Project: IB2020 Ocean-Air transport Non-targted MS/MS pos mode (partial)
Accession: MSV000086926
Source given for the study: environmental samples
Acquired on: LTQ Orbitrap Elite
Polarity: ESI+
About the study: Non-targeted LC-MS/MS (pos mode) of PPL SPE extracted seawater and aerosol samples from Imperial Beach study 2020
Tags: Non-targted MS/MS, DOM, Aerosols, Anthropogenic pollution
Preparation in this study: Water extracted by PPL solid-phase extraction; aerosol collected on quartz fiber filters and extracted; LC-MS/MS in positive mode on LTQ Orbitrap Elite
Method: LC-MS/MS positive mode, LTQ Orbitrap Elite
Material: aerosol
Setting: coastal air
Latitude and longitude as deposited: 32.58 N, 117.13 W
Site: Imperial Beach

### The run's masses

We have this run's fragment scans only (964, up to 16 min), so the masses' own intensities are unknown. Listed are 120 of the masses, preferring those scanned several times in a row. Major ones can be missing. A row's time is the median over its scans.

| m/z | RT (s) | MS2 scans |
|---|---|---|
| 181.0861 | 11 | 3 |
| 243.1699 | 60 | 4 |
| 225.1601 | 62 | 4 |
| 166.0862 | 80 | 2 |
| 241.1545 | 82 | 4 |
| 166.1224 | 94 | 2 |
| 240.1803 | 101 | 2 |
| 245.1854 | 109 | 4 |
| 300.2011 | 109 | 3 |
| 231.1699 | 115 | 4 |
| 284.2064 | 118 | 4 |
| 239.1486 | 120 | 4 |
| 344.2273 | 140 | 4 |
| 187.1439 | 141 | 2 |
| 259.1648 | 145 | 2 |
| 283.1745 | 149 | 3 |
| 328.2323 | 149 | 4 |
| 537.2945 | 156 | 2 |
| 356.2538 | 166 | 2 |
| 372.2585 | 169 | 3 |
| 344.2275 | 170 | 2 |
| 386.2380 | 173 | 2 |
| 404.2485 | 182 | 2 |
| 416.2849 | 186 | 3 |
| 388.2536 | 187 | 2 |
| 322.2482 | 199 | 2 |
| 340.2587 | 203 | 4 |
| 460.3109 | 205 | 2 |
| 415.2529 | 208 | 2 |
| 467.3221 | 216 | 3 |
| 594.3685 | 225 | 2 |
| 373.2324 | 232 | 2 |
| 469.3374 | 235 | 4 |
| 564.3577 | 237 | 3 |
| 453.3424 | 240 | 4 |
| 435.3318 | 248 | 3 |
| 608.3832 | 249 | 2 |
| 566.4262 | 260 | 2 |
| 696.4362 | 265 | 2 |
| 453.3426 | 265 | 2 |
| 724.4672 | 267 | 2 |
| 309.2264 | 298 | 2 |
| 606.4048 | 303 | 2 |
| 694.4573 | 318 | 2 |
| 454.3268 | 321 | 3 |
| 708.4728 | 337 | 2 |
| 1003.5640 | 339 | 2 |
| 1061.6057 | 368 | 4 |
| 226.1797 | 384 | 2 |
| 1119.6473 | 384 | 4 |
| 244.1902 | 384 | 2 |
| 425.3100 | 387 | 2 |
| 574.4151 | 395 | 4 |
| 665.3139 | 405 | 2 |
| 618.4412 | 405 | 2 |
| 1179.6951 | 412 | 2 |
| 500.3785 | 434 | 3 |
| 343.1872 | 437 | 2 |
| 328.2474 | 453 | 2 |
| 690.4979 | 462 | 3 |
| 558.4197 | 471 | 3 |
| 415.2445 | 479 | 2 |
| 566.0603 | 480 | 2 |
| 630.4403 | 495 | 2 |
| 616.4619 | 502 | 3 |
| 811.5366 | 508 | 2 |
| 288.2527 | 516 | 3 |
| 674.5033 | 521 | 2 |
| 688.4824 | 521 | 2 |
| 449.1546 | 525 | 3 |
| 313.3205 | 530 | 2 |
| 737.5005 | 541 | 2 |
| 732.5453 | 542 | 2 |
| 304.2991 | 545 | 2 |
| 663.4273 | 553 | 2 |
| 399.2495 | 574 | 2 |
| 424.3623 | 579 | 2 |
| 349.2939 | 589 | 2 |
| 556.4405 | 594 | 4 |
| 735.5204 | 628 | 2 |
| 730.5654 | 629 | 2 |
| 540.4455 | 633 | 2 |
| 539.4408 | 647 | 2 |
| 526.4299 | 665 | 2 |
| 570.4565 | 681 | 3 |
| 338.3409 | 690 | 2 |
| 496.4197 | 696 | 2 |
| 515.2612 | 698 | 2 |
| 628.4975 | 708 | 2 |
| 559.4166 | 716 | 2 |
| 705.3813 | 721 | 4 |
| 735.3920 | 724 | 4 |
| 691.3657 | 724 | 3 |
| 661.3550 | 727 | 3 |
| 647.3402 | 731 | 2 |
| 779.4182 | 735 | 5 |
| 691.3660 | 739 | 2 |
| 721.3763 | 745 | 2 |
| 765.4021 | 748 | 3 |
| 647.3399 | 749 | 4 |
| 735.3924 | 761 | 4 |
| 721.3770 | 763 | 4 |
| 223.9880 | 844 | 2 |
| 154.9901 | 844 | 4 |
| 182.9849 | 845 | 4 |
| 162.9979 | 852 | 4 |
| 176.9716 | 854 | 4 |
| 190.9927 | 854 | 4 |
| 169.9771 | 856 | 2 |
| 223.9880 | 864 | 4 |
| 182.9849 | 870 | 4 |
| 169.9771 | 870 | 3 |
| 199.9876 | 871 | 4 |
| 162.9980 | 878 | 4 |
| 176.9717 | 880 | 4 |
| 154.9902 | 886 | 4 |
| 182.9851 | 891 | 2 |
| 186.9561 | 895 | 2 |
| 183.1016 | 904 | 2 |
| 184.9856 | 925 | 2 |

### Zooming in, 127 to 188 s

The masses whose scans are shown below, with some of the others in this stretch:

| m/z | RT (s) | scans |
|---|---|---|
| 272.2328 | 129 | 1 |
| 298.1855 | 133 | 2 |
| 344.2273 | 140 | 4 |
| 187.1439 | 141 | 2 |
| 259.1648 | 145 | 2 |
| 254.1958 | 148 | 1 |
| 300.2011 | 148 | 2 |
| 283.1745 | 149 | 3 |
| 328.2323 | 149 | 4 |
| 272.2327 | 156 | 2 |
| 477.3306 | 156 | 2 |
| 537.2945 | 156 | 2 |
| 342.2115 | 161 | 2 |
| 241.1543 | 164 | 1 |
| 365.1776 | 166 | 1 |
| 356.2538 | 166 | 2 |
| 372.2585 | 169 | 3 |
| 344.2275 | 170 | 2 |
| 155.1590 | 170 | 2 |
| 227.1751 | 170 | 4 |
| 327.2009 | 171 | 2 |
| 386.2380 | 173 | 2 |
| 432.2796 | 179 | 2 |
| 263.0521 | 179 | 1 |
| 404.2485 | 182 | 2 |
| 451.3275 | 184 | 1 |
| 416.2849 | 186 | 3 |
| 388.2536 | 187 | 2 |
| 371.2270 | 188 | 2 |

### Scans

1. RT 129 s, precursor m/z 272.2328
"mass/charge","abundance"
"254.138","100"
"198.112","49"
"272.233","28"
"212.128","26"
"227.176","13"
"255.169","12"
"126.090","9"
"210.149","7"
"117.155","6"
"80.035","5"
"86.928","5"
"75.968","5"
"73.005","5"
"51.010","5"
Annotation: Tentative composition C14H30N3O2+. A better scan would help confirm this.

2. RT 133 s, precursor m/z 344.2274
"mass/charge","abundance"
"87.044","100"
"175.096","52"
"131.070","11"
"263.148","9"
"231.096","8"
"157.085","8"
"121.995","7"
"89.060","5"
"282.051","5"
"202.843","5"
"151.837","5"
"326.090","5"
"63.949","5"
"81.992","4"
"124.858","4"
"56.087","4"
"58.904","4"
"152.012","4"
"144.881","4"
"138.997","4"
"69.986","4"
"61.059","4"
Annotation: Likely heptaethylene glycol, OCCOCCOCCOCCOCCOCCOCCO (C14H30O8, [M+NH4]+). Confidence 0.77.
Peak formulas, by exact mass: 263.148 C12H23O6+; 175.096 C8H15O4+; 157.085 C8H13O3+; 131.070 C6H11O3+; 89.060 C4H9O2+ (*CCOCCO); 87.044 C4H7O2+
Possible structures for C14H30O8 [M+NH4]+ (probability): heptaethylene glycol, OCCOCCOCCOCCOCCOCCOCCO, p=77%; none of these, p=23%

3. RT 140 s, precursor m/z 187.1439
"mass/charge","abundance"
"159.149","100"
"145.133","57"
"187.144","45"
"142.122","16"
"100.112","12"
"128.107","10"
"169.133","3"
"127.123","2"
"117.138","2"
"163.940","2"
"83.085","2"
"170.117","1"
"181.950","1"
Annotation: Tentatively N-(6-formamidohexyl)acetamide, CC(=O)NCCCCCCNC=O (C9H18N2O2, [M+H]+). Confidence 0.65. Class: Carboxylic acids and derivatives.
Peak formulas, by exact mass: 187.144 C9H19N2O2+ (precursor); 159.149 C8H19N2O+ (CO lost); 145.133 C7H17N2O+ (C2H2O lost); 142.122 C8H16NO+ (CH3NO lost); 128.107 C7H14NO+ (C2H5NO lost); 100.112 C6H14N+ (C3H5NO2 lost)
Possible structures for C9H18N2O2 [M+H]+ (probability): N-(6-formamidohexyl)acetamide, CC(=O)NCCCCCCNC=O, p=65%; none of these, p=35%

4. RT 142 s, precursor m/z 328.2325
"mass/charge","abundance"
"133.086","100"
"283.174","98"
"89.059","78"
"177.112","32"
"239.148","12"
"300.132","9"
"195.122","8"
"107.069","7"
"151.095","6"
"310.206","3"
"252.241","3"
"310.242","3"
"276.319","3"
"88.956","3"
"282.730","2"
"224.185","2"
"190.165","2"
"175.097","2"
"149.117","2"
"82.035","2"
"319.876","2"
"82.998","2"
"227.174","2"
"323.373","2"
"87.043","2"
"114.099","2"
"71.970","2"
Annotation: C14H34NO7+; most likely C14H30O7 as [M+NH4]+. No structure assigned. Confidence 0.89.
Peak formulas, by exact mass: 283.174 C12H27O7+ (C2H7N lost); 239.148 C10H23O6+ (C4H11NO lost); 195.122 C8H19O5+; 177.112 C8H17O4+; 133.086 C6H13O3+; 107.069 C4H11O3+; 89.059 C4H9O2+
Possible structures for C14H30O7 [M+NH4]+ (probability): CCOCCOCCOCCOCCOCCOCCO, p=61%; none of these, p=39%

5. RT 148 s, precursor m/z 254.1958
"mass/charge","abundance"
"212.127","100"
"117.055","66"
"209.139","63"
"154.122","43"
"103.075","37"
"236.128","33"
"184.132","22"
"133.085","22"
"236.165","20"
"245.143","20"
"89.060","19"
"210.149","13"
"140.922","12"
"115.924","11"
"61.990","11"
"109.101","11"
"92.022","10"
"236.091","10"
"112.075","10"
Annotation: Tentative composition C11H28NO5+. Confidence 0.81. Class: Organooxygen compounds. A better scan would help confirm this.
Peak formulas, by exact mass: 209.139 C9H21O5+ (C2H7N lost); 184.132 C10H18NO2+; 154.122 C9H16NO+; 133.085 C6H13O3+; 117.055 C5H9O3+; 109.101 C8H13+; 103.075 C5H11O2+; 89.060 C4H9O2+

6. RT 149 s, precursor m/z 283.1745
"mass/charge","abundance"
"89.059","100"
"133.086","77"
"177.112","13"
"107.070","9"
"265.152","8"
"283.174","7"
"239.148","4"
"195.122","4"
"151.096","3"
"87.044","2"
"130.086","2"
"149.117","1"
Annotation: Level 2: Hexaethylene glycol | C12H26O7 | [M+H]+ | O(CCO)CCOCCOCCOCCOCCO.
Peak formulas, by exact mass: 283.174 C12H27O7+ (precursor); 239.148 C10H23O6+ (C2H4O lost); 195.122 C8H19O5+ (*OCCOCCOCCOCCO); 177.112 C8H17O4+ (*CCOCCOCCOCCO); 151.096 C6H15O4+ (*OCCOCCOCCO); 133.086 C6H13O3+ (*CCOCCOCCO); 89.059 C4H9O2+ (*CCOCCO); 87.044 C4H7O2+

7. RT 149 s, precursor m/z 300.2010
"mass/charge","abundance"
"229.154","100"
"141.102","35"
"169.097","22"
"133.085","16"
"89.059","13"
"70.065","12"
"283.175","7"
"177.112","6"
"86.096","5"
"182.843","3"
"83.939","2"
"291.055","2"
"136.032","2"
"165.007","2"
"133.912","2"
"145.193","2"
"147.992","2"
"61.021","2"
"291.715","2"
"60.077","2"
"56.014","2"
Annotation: Elutes with scan 6, and the two masses fit one molecule, C12H26O7, as [M+H]+ there and [M+NH4]+ here. So this ion is probably C12H30NO7+.

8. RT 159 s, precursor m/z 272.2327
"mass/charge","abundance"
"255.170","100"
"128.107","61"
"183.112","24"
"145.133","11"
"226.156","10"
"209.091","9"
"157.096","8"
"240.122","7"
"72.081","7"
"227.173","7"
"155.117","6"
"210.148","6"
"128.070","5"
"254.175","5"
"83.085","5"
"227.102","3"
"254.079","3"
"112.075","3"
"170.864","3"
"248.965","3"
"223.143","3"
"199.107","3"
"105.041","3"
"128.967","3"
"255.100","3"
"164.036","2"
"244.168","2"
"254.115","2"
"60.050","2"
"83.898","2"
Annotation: Low-mass fragments fit 145.133 C7H17N2O+, 128.107 C7H14NO+, 72.081 C4H10N+.

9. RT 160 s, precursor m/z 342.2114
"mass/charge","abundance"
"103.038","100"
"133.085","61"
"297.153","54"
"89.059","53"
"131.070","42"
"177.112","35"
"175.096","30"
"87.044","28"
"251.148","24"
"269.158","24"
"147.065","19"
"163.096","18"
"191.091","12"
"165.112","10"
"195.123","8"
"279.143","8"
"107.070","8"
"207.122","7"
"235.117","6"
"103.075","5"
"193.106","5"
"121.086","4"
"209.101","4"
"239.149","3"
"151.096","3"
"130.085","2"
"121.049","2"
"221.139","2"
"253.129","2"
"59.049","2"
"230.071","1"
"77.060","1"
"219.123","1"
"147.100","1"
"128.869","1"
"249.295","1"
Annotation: Tentatively CCOC(=O)COCCOCCOCCOCCOCCO or a related isomer (C14H28O8, [M+NH4]+). Confidence 0.51.
Peak formulas, by exact mass: 297.153 C12H25O8+ (C2H7N lost); 279.143 C12H23O7+; 269.158 C11H25O7+ (C3H7NO lost); 251.148 C11H23O6+ (C3H9NO2 lost); 207.122 C9H19O5+; 195.123 C8H19O5+; 193.106 C8H17O5+; 177.112 C8H17O4+; 175.096 C8H15O4+; 165.112 C7H17O4+; 163.096 C7H15O4+; 147.065 C6H11O4+; 133.085 C6H13O3+; 131.070 C6H11O3+; 121.086 C5H13O3+; 107.070 C4H11O3+; 103.075 C5H11O2+; 103.038 C4H7O3+; 89.059 C4H9O2+; 87.044 C4H7O2+
Possible structures for C14H28O8 [M+NH4]+ (probability): CCOC(=O)COCCOCCOCCOCCOCCO, p=42%; none of these, p=58%

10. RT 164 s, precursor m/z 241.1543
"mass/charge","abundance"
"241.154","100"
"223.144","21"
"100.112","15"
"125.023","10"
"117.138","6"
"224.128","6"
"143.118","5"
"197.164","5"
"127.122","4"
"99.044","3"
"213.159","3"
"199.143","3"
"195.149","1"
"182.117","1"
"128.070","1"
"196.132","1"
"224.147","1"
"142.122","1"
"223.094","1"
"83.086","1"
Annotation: C12H21N2O3+; most likely C12H20N2O3 as [M+H]+. No structure assigned. Confidence 0.82.
Peak formulas, by exact mass: 241.154 C12H21N2O3+ (precursor); 224.128 C12H18NO3+ (NH3 lost); 223.144 C12H19N2O2+ (H2O lost); 213.159 C11H21N2O2+ (CO lost); 199.143 C10H19N2O2+ (C2H2O lost); 197.164 C11H21N2O+ (CO2 lost); 196.132 C11H18NO2+ (CH3NO lost); 195.149 C11H19N2O+ (CH2O2 lost); 182.117 C10H16NO2+ (C2H5NO lost); 143.118 C7H15N2O+ (C5H6O2 lost); 142.122 C8H16NO+ (C4H5NO2 lost); 128.070 C6H10NO2+; 127.122 C7H15N2+; 125.023 C6H5O3+; 117.138 C6H17N2+; 100.112 C6H14N+; 99.044 C5H7O2+

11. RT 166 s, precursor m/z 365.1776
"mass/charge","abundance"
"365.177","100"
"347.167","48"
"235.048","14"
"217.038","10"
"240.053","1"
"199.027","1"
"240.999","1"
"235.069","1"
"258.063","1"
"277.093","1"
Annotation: Precursor loses H2O to 347.167. Formula candidates: C20H29O4S+ 0.38.

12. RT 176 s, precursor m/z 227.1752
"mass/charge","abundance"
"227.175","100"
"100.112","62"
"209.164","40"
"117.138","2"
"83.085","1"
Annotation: C12H23N2O2+; most likely C12H22N2O2 as [M+H]+. No structure assigned. Confidence 0.84.
Peak formulas, by exact mass: 227.175 C12H23N2O2+ (precursor); 209.164 C12H21N2O+ (H2O lost); 100.112 C6H14N+
Possible structures for C12H22N2O2 [M+H]+ (probability): 1,8-diazacyclotetradecane-2,7-dione, O=C1CCCCC(=O)NCCCCCCN1, p=38%; none of these, p=62%

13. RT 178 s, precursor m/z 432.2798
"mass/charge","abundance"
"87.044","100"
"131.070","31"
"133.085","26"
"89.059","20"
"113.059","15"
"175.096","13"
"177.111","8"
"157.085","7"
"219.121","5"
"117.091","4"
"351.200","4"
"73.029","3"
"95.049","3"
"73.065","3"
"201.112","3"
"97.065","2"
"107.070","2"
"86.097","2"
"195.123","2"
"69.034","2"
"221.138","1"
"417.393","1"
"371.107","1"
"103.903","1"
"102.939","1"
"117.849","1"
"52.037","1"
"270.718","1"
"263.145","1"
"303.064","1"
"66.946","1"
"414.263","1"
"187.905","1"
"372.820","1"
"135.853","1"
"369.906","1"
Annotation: Likely Nonaethylene glycol, OCCOCCOCCOCCOCCOCCOCCOCCOCCO or a close isomer (C18H38O10, [M+NH4]+). Confidence 0.81.
Peak formulas, by exact mass: 219.121 C10H19O5+; 177.111 C8H17O4+; 175.096 C8H15O4+; 157.085 C8H13O3+; 133.085 C6H13O3+; 131.070 C6H11O3+; 117.091 C6H13O2+; 113.059 C6H9O2+; 89.059 C4H9O2+; 87.044 C4H7O2+
Possible structures for C18H38O10 [M+NH4]+ (probability): Nonaethylene glycol, OCCOCCOCCOCCOCCOCCOCCOCCOCCO, p=39%; none of these, p=61%

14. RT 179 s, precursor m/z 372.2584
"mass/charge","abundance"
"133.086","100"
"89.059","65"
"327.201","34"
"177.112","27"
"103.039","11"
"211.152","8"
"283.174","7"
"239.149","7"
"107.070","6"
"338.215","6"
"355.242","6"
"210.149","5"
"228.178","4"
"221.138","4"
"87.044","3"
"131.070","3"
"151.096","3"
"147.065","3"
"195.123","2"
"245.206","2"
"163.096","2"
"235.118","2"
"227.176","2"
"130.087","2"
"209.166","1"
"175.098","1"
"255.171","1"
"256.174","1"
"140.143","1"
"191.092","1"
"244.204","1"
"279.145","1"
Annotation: C16H38NO8+; most likely C16H34O8 as [M+NH4]+. No structure assigned. Confidence 0.84.
Peak formulas, by exact mass: 338.215 C15H32NO7+; 327.201 C14H31O8+ (C2H7N lost); 283.174 C12H27O7+ (C4H11NO lost); 239.149 C10H23O6+; 177.112 C8H17O4+; 133.086 C6H13O3+; 107.070 C4H11O3+; 103.039 C4H7O3+; 89.059 C4H9O2+

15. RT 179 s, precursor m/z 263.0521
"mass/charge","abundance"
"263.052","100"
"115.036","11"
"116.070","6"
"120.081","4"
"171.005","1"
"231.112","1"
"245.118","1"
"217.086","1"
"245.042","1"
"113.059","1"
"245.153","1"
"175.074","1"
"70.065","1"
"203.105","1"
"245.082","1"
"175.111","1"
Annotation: Low-mass fragments fit 116.070 C5H10NO2+, 113.059 C6H9O2+.

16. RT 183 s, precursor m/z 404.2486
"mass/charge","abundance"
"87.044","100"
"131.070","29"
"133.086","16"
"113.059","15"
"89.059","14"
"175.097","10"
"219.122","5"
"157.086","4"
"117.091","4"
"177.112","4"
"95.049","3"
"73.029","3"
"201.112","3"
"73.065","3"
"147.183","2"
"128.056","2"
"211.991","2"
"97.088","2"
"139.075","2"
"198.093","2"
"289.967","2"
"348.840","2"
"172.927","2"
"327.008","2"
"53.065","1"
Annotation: Tentative composition C16H38NO10+. This ion alone may not settle the call. Confidence 0.71.
Peak formulas, by exact mass: 219.122 C10H19O5+; 157.086 C8H13O3+; 133.086 C6H13O3+; 131.070 C6H11O3+; 113.059 C6H9O2+; 89.059 C4H9O2+; 87.044 C4H7O2+

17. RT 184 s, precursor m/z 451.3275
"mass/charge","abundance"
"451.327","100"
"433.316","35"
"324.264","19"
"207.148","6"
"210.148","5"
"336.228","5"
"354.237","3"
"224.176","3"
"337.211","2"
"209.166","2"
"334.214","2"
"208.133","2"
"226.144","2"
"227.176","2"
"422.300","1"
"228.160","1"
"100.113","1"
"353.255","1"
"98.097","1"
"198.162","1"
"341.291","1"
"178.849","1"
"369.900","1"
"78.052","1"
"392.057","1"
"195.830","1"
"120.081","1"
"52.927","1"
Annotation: C24H43N4O4+; most likely C24H42N4O4 as [M+H]+. No structure assigned. Confidence 0.89.
Peak formulas, by exact mass: 451.327 C24H43N4O4+ (precursor); 433.316 C24H41N4O3+ (H2O lost); 354.237 C18H32N3O4+ (C6H11N lost); 337.211 C18H29N2O4+; 336.228 C18H30N3O3+; 324.264 C18H34N3O2+; 210.148 C12H20NO2+; 208.133 C12H18NO2+; 207.148 C12H19N2O+
Possible structures for C24H42N4O4 [M+H]+ (probability): O=C1CCCCC(=O)NCCCCCCNC(=O)CCCCC(=O)NCCCCC=CN1 (in silico), p=17%; none of these, p=83%

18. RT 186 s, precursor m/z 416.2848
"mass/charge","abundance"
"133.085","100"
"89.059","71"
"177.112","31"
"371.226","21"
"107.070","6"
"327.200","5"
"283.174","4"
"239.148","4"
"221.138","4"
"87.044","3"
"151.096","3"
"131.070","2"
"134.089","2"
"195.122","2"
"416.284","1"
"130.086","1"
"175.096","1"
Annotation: C18H42NO9+; most likely C18H38O9 as [M+NH4]+. No structure assigned. Confidence 0.84.
Peak formulas, by exact mass: 416.284 C18H42NO9+ (precursor); 371.226 C16H35O9+ (C2H7N lost); 327.200 C14H31O8+ (C4H11NO lost); 283.174 C12H27O7+; 239.148 C10H23O6+; 177.112 C8H17O4+; 133.085 C6H13O3+; 107.070 C4H11O3+; 89.059 C4H9O2+
Possible structures for C18H38O9 [M+NH4]+ (probability): 3,6,9,12,15,18,21,24-octaoxahexacosan-1-ol, CCOCCOCCOCCOCCOCCOCCOCCOCCO, p=41%; none of these, p=59%

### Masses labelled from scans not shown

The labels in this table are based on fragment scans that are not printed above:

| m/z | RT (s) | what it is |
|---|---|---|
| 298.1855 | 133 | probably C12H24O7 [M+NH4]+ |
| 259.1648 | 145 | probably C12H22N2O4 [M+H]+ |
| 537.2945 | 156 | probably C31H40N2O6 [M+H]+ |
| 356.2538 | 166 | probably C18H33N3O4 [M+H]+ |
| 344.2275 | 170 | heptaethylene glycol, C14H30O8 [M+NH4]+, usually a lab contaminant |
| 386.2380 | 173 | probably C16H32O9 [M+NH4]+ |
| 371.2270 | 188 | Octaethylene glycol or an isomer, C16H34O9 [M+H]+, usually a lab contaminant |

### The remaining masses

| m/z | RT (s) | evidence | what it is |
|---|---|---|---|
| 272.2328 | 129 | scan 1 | tentatively C14H30N3O2+ |
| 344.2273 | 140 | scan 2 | likely heptaethylene glycol, C14H30O8 [M+NH4]+, usually a lab contaminant |
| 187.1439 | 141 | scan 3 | tentatively N-(6-formamidohexyl)acetamide, C9H18N2O2 [M+H]+ |
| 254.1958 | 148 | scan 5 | tentatively C11H28NO5+ |
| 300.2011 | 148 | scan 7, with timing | probably [M+NH4]+ of the molecule that gives 283.1745 (putatively Hexaethylene glycol), usually a lab contaminant |
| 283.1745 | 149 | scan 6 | putatively Hexaethylene glycol, C12H26O7 [M+H]+, usually a lab contaminant |
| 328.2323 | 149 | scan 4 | probably C14H30O7 [M+NH4]+, in a PEG-type series, so probably a contaminant |
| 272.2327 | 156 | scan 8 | unlabelled |
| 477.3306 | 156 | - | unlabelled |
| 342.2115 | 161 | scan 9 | tentatively CCOC(=O)COCCOCCOCCOCCOCCO or an isomer, C14H28O8 [M+NH4]+, usually a lab contaminant |
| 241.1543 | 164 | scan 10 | probably C12H20N2O3 [M+H]+ |
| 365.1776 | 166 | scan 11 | unlabelled |
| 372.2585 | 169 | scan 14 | probably C16H34O8 [M+NH4]+, in a PEG-type series, so probably a contaminant |
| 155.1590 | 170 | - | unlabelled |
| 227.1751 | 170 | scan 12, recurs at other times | probably C12H22N2O2 [M+H]+ (perhaps background, or a peak's tail) |
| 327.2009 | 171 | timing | probably [M+H]+ of the molecule that gives 344.2275 (heptaethylene glycol), usually a lab contaminant |
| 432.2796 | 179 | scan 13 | likely Nonaethylene glycol or an isomer, C18H38O10 [M+NH4]+, usually a lab contaminant |
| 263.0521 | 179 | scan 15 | unlabelled |
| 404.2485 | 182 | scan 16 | tentatively C16H38NO10+ |
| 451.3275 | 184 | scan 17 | probably C24H42N4O4 [M+H]+ |
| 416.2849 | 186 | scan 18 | probably C18H38O9 [M+NH4]+, in a PEG-type series, so probably a contaminant |
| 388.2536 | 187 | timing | probably [M+NH4]+ of the molecule that gives 371.2270 (Octaethylene glycol or an isomer), usually a lab contaminant |

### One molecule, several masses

- At 149 s, 2 masses probably come from one molecule, putatively Hexaethylene glycol (C12H26O7), usually a lab contaminant: 283.1745 [M+H]+ and 300.2011 [M+NH4]+.
- At 170 s, 2 masses probably come from one molecule, heptaethylene glycol (C14H30O8), usually a lab contaminant: 344.2275 [M+NH4]+ and 327.2009 [M+H]+.
- At 188 s, 2 masses probably come from one molecule, Octaethylene glycol or an isomer (C16H34O9), usually a lab contaminant: 371.2270 [M+H]+ and 388.2536 [M+NH4]+.